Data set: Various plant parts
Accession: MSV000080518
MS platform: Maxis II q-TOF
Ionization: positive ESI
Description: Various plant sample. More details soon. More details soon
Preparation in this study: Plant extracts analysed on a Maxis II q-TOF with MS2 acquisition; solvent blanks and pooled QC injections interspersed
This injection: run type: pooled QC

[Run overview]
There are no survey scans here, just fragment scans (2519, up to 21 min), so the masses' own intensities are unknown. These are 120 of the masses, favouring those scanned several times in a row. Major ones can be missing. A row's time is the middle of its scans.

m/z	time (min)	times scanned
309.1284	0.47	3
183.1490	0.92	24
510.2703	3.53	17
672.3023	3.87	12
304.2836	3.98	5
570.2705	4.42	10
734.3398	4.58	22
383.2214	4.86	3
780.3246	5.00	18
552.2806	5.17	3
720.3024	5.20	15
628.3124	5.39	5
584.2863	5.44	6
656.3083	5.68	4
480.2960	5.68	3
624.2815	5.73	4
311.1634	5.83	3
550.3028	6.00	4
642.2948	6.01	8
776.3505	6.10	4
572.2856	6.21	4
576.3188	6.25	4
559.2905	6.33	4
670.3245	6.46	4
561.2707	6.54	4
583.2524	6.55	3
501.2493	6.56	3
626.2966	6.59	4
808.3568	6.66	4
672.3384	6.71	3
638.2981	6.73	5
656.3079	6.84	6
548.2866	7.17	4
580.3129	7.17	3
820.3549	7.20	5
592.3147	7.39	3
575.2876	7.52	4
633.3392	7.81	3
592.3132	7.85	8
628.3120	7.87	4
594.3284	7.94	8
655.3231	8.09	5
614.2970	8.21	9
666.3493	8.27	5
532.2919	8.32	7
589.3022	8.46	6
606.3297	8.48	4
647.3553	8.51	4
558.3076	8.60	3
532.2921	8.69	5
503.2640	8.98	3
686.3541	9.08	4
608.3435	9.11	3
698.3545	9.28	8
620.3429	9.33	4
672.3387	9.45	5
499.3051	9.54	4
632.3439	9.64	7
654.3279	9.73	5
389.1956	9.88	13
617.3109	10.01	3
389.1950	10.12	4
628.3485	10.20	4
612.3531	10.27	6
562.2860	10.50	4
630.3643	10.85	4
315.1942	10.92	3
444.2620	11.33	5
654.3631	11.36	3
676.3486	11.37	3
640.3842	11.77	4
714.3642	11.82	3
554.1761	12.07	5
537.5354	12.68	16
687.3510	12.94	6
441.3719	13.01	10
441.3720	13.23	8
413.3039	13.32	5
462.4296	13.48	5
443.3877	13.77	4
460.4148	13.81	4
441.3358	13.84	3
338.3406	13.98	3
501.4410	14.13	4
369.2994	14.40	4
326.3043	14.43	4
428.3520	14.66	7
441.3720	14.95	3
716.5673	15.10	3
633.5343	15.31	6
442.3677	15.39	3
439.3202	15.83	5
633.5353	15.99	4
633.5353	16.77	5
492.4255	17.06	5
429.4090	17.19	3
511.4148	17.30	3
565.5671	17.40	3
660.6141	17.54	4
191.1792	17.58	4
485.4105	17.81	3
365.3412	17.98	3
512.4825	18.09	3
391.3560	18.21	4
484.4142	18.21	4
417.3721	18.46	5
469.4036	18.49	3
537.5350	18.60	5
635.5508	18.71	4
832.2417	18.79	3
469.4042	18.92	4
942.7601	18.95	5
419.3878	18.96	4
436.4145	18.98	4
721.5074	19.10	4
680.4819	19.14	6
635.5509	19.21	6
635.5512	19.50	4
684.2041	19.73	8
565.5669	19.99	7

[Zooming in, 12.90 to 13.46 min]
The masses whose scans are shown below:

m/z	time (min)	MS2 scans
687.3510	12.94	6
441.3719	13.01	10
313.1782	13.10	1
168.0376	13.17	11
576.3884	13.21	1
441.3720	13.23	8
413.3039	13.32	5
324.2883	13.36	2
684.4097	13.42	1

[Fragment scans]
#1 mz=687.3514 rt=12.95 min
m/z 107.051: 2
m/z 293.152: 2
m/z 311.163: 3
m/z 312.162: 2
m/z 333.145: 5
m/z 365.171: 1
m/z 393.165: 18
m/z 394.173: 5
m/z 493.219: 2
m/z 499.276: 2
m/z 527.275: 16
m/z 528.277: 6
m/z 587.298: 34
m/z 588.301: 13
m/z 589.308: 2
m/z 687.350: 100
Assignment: Ion C39H52NaO9+, likely [M+Na]+ of C39H52O9; structure open. (p = 0.97). Likely class: Prenol lipids.
Peaks:
- 107.051: C7H7O+
- 499.276: C31H40NaO4+
- 687.350: C39H52NaO9+ precursor

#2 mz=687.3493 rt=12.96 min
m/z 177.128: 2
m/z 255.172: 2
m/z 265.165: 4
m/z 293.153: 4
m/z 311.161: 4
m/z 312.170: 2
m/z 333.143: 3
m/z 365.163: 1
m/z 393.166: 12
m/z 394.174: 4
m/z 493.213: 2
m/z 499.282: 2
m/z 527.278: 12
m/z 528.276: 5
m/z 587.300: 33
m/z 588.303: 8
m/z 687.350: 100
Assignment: Ion C39H52NaO9+, likely [M+Na]+ of C39H52O9; structure open. (p = 0.95). Likely class: Prenol lipids.
Peaks:
- 177.128: C12H17O+
- 265.165: C12H25O6+
- 333.143: C20H22NaO3+
- 365.163: C19H25O7+
- 687.350: C39H52NaO9+ precursor

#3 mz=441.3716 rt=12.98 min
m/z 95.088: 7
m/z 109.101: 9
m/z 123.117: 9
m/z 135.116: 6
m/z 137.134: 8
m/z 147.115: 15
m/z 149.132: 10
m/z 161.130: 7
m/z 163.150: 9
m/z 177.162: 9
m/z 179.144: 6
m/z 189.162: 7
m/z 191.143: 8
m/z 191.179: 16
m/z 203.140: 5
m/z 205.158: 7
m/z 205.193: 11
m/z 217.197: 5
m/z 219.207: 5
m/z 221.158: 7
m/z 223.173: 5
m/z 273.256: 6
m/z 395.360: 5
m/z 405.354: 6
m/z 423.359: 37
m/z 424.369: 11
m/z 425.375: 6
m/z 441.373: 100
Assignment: The ion is C30H49O2+. (p = 1.00). Likely class: Prenol lipids.
Peaks:
- 109.101: C8H13+
- 123.117: C9H15+
- 135.116: C10H15+
- 137.134: C10H17+
- 147.115: C11H15+
- 149.132: C11H17+
- 177.162: C13H21+
- 179.144: C12H19O+
- 189.162: C14H21+
- 191.143: C13H19O+
- 191.179: C14H23+
- 205.158: C14H21O+
- 205.193: C15H25+
- 217.197: C16H25+
- 273.256: C20H33+
- 405.354: C30H45+ (2 H2O lost)
- 423.359: C30H47O+ (H2O lost)
- 441.373: C30H49O2+ precursor

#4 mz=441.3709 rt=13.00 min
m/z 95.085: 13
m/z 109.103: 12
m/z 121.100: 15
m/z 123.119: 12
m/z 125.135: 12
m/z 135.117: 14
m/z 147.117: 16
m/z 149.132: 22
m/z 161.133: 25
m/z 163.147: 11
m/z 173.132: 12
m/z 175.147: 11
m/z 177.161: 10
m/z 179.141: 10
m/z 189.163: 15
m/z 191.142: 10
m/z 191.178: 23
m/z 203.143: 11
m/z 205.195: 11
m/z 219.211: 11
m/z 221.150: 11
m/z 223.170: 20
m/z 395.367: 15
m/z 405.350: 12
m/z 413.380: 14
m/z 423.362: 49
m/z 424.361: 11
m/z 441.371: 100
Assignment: The ion is C30H49O2+. (p = 1.00). Likely class: Prenol lipids.
Peaks:
- 95.085: C7H11+
- 121.100: C9H13+
- 135.117: C10H15+
- 147.117: C11H15+
- 149.132: C11H17+
- 161.133: C12H17+
- 163.147: C12H19+
- 173.132: C13H17+
- 175.147: C13H19+
- 179.141: C12H19O+
- 189.163: C14H21+
- 191.142: C13H19O+
- 191.178: C14H23+
- 203.143: C14H19O+
- 205.195: C15H25+
- 219.211: C16H27+
- 223.170: C14H23O2+
- 395.367: C29H47+ (CH2O2 lost)
- 405.350: C30H45+ (2 H2O lost)
- 413.380: C29H49O+ (CO lost)
- 423.362: C30H47O+ (H2O lost)
- 441.371: C30H49O2+ precursor

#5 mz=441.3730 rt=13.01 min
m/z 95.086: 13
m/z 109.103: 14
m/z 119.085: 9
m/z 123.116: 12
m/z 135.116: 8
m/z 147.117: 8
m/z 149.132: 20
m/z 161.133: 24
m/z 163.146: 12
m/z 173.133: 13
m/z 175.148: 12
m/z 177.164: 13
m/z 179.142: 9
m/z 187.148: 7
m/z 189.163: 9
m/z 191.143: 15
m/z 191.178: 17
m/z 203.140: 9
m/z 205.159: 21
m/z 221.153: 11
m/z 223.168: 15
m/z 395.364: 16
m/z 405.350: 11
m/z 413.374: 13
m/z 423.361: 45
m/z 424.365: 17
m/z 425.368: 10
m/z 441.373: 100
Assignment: The ion is C30H49O2+. (p = 1.00). Likely class: Prenol lipids.
Peaks:
- 95.086: C7H11+
- 109.103: C8H13+
- 119.085: C9H11+
- 123.116: C9H15+
- 135.116: C10H15+
- 147.117: C11H15+
- 149.132: C11H17+
- 161.133: C12H17+
- 163.146: C12H19+
- 173.133: C13H17+
- 175.148: C13H19+
- 177.164: C13H21+
- 179.142: C12H19O+
- 187.148: C14H19+
- 189.163: C14H21+
- 191.143: C13H19O+
- 191.178: C14H23+
- 205.159: C14H21O+
- 221.153: C14H21O2+
- 223.168: C14H23O2+
- 395.364: C29H47+ (CH2O2 lost)
- 405.350: C30H45+ (2 H2O lost)
- 413.374: C29H49O+ (CO lost)
- 423.361: C30H47O+ (H2O lost)
- 441.373: C30H49O2+ precursor

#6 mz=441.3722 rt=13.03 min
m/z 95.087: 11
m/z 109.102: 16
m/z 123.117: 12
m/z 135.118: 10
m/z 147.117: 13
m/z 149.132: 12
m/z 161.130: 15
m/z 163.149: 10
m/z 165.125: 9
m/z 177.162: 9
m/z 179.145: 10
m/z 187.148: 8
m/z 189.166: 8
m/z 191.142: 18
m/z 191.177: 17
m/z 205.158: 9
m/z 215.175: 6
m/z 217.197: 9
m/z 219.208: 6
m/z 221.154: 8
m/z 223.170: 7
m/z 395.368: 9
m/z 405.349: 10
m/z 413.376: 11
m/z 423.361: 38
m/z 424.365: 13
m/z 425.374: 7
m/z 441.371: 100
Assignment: The ion is C30H49O2+. (p = 1.00).
Peaks:
- 95.087: C7H11+
- 109.102: C8H13+
- 123.117: C9H15+
- 135.118: C10H15+
- 147.117: C11H15+
- 149.132: C11H17+
- 161.130: C12H17+
- 163.149: C12H19+
- 165.125: C11H17O+
- 177.162: C13H21+
- 187.148: C14H19+
- 189.166: C14H21+
- 191.142: C13H19O+
- 191.177: C14H23+
- 205.158: C14H21O+
- 217.197: C16H25+
- 219.208: C16H27+
- 221.154: C14H21O2+
- 223.170: C14H23O2+
- 395.368: C29H47+ (CH2O2 lost)
- 405.349: C30H45+ (2 H2O lost)
- 413.376: C29H49O+ (CO lost)
- 423.361: C30H47O+ (H2O lost)
- 441.371: C30H49O2+ precursor

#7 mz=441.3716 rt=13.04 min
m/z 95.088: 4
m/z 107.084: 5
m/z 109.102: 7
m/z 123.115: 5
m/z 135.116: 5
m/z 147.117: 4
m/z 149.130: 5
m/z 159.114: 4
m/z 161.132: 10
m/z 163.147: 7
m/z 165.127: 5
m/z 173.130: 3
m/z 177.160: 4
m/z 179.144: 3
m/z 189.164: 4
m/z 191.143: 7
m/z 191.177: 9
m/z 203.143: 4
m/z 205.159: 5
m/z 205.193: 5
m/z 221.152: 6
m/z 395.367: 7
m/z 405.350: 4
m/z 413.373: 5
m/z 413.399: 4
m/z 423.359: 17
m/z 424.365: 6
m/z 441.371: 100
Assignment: The ion is C30H49O2+. (p = 1.00). Likely class: Prenol lipids.
Peaks:
- 107.084: C8H11+
- 109.102: C8H13+
- 123.115: C9H15+
- 135.116: C10H15+
- 147.117: C11H15+
- 149.130: C11H17+
- 161.132: C12H17+
- 163.147: C12H19+
- 165.127: C11H17O+
- 173.130: C13H17+
- 179.144: C12H19O+
- 189.164: C14H21+
- 191.143: C13H19O+
- 191.177: C14H23+
- 203.143: C14H19O+
- 205.159: C14H21O+
- 205.193: C15H25+
- 221.152: C14H21O2+
- 395.367: C29H47+ (CH2O2 lost)
- 405.350: C30H45+ (2 H2O lost)
- 413.373: C29H49O+ (CO lost)
- 423.359: C30H47O+ (H2O lost)
- 441.371: C30H49O2+ precursor

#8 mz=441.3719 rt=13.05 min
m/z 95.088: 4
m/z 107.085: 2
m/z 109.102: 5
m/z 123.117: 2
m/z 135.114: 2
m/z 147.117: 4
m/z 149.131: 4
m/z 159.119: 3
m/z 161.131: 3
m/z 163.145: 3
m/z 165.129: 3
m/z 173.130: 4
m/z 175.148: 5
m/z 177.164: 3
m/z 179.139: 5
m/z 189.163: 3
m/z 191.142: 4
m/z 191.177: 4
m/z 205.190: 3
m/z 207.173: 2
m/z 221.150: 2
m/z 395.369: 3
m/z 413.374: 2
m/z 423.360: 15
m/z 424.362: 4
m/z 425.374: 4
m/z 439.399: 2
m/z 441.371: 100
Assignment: The ion is C30H49O2+. (p = 1.00).
Peaks:
- 107.085: C8H11+
- 109.102: C8H13+
- 123.117: C9H15+
- 147.117: C11H15+
- 149.131: C11H17+
- 161.131: C12H17+
- 173.130: C13H17+
- 175.148: C13H19+
- 177.164: C13H21+
- 189.163: C14H21+
- 191.142: C13H19O+
- 191.177: C14H23+
- 207.173: C14H23O+
- 395.369: C29H47+ (CH2O2 lost)
- 413.374: C29H49O+ (CO lost)
- 423.360: C30H47O+ (H2O lost)
- 441.371: C30H49O2+ precursor

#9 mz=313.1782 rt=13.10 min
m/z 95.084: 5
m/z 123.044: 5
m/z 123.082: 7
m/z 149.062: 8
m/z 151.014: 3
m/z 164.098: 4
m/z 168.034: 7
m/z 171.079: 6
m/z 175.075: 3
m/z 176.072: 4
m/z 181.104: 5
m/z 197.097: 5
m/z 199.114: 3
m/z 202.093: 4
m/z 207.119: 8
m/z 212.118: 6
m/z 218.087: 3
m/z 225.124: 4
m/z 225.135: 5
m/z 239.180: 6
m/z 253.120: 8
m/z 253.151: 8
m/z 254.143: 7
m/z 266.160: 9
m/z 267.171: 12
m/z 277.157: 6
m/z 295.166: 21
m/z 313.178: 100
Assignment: Ion formula probably C20H25O3+. (p = 0.88).
Peaks:
- 95.084: C7H11+
- 123.044: C7H7O2+
- 123.082: C8H11O+
- 171.079: C12H11O+
- 175.075: C11H11O2+
- 197.097: C14H13O+
- 207.119: C16H15+
- 239.180: C18H23+ (C2H2O3 lost)
- 253.120: C17H17O2+ (C3H8O lost)
- 267.171: C19H23O+ (CH2O2 lost)
- 277.157: C20H21O+ (2 H2O lost)
- 295.166: C20H23O2+ (H2O lost)
- 313.178: C20H25O3+ precursor

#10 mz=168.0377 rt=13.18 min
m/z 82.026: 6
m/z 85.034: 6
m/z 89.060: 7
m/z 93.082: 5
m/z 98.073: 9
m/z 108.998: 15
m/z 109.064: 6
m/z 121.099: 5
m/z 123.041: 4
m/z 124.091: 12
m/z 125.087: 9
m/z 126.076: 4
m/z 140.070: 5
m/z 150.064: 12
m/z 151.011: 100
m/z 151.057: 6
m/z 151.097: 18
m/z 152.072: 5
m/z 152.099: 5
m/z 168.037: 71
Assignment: Precursor loses NH3 to 151.011.

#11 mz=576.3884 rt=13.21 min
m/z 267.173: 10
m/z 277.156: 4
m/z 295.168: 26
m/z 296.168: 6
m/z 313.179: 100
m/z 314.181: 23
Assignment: Candidate ion formulas, none certain: C28H54N3O9+, score 0.11.

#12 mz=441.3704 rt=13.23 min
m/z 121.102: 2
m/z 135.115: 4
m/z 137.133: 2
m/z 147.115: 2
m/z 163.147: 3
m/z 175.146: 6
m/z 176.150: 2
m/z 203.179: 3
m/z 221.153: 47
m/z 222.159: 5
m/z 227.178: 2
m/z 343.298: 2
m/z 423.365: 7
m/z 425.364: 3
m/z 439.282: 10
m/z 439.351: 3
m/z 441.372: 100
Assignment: Ion C30H49O2+, likely [M+H]+ of C30H48O2; structure open. This scan alone may not settle the call. (p = 0.77).
Peaks:
- 121.102: C9H13+
- 135.115: C10H15+
- 137.133: C10H17+
- 147.115: C11H15+
- 163.147: C12H19+
- 175.146: C13H19+
- 203.179: C15H23+
- 221.153: C14H21O2+
- 227.178: C17H23+
- 343.298: C24H39O+ (C6H10O lost)
- 423.365: C30H47O+ (H2O lost)
- 441.372: C30H49O2+ precursor

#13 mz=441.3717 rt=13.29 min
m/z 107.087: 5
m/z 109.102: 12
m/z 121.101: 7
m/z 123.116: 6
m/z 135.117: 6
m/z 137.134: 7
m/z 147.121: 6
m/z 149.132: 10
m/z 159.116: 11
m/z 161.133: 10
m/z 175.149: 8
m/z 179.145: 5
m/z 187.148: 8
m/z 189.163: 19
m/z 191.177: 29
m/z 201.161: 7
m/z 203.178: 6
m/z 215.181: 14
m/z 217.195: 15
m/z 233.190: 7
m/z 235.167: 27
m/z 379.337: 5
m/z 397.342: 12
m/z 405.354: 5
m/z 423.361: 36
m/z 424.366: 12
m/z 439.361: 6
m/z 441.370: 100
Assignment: The ion is C30H49O2+. (p = 1.00). Likely class: Prenol lipids.
Peaks:
- 107.087: C8H11+
- 109.102: C8H13+
- 121.101: C9H13+
- 123.116: C9H15+
- 135.117: C10H15+
- 149.132: C11H17+
- 159.116: C12H15+
- 161.133: C12H17+
- 175.149: C13H19+
- 187.148: C14H19+
- 189.163: C14H21+
- 191.177: C14H23+
- 203.178: C15H23+
- 215.181: C16H23+
- 217.195: C16H25+
- 233.190: C16H25O+
- 235.167: C15H23O2+
- 379.337: C28H43+ (C2H6O2 lost)
- 397.342: C28H45O+ (C2H4O lost)
- 405.354: C30H45+ (2 H2O lost)
- 423.361: C30H47O+ (H2O lost)
- 441.370: C30H49O2+ precursor

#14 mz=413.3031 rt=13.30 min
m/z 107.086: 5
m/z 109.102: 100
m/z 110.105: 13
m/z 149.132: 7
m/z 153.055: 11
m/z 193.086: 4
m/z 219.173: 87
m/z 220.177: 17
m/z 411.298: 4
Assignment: Ion formula probably C27H41O3+. This scan alone may not settle the call. (p = 0.84).
Peaks:
- 107.086: C8H11+
- 109.102: C8H13+
- 149.132: C11H17+
- 153.055: C8H9O3+
- 193.086: C11H13O3+
- 219.173: C15H23O+
Candidates for C27H40O3 [M+H]+, with the chance of each:
- 0.06 CCCCC=CC(C)=CC=CC(=O)OC1CCC2CC(=O)C(=C(C)C)CC2(C)C1C (in silico)
- 0.04 CC=CCCC=CCCC=CC(=O)OC(=O)C=C(C)CCC=C(C)CCC=C(C)C
- 0.90 something else

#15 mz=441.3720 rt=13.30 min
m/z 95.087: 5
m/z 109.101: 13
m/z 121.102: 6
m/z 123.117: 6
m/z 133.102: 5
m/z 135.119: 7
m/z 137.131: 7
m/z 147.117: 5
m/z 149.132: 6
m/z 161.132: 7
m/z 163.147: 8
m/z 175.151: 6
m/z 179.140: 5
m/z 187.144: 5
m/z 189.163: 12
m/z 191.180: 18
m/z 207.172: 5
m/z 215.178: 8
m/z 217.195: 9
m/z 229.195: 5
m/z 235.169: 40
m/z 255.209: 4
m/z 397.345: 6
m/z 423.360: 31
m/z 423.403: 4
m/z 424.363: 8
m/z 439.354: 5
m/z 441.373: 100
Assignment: Ion C30H49O2+, likely [M+H]+ of C30H48O2; structure open. (p = 0.93). Likely class: Prenol lipids.
Peaks:
- 95.087: C7H11+
- 109.101: C8H13+
- 121.102: C9H13+
- 123.117: C9H15+
- 133.102: C10H13+
- 137.131: C10H17+
- 147.117: C11H15+
- 149.132: C11H17+
- 161.132: C12H17+
- 163.147: C12H19+
- 189.163: C14H21+
- 191.180: C14H23+
- 207.172: C14H23O+
- 215.178: C16H23+
- 217.195: C16H25+
- 229.195: C17H25+
- 235.169: C15H23O2+
- 255.209: C19H27+
- 397.345: C28H45O+ (C2H4O lost)
- 423.360: C30H47O+ (H2O lost)
- 441.373: C30H49O2+ precursor

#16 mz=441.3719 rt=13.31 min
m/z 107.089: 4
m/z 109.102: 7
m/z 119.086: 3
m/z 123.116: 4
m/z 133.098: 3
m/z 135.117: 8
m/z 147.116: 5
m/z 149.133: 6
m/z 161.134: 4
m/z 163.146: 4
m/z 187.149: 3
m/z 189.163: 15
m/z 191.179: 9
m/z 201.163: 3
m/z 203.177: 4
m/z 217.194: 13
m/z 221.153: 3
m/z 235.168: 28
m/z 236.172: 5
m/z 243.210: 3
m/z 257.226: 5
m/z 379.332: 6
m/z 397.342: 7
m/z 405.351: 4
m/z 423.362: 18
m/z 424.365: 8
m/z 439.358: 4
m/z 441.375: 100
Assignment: The ion is C30H49O2+. (p = 1.00). Likely class: Prenol lipids.
Peaks:
- 109.102: C8H13+
- 119.086: C9H11+
- 123.116: C9H15+
- 135.117: C10H15+
- 147.116: C11H15+
- 149.133: C11H17+
- 187.149: C14H19+
- 189.163: C14H21+
- 191.179: C14H23+
- 201.163: C15H21+
- 203.177: C15H23+
- 217.194: C16H25+
- 221.153: C14H21O2+
- 235.168: C15H23O2+
- 243.210: C18H27+
- 257.226: C19H29+
- 379.332: C28H43+ (C2H6O2 lost)
- 397.342: C28H45O+ (C2H4O lost)
- 405.351: C30H45+ (2 H2O lost)
- 423.362: C30H47O+ (H2O lost)
- 441.375: C30H49O2+ precursor

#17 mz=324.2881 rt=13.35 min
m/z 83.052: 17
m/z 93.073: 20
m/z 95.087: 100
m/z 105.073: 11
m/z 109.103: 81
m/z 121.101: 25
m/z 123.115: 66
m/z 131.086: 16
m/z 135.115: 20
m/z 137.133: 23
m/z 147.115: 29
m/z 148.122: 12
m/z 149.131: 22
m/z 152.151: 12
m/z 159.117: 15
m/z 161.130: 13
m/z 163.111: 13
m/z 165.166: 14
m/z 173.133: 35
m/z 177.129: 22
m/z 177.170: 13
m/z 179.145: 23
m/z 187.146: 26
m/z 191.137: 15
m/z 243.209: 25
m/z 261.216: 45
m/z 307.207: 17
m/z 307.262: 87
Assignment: The ion is C20H38NO2+. (p = 0.92).
Peaks:
- 95.087: C7H11+
- 109.103: C8H13+
- 121.101: C9H13+
- 123.115: C9H15+
- 131.086: C10H11+
- 135.115: C10H15+
- 137.133: C10H17+
- 149.131: C11H17+
- 159.117: C12H15+
- 161.130: C12H17+
- 163.111: C11H15O+
- 173.133: C13H17+
- 177.129: C12H17O+
- 243.209: C18H27+
- 307.262: C20H35O2+ (NH3 lost)

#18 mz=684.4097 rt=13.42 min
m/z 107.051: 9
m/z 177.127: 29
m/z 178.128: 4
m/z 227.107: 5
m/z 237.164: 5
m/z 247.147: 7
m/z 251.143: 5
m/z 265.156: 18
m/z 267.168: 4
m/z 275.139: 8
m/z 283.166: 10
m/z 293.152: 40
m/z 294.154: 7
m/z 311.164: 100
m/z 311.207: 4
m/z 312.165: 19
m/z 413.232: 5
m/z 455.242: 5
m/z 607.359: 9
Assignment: Candidate ion formulas, none certain: C39H58NO9+, score 0.17.

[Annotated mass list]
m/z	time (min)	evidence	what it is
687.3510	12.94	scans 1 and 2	probably C39H52O9 [M+Na]+
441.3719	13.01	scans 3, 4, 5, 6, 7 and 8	C30H49O2+
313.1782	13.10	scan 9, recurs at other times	tentatively C20H25O3+ (perhaps background, or a peak's tail)
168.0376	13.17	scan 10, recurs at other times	no label (perhaps background, or a peak's tail)
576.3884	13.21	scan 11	no label
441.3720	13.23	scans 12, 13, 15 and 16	probably C30H48O2 [M+H]+
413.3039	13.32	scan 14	tentatively C27H41O3+
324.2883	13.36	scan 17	C20H38NO2+
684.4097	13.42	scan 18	no label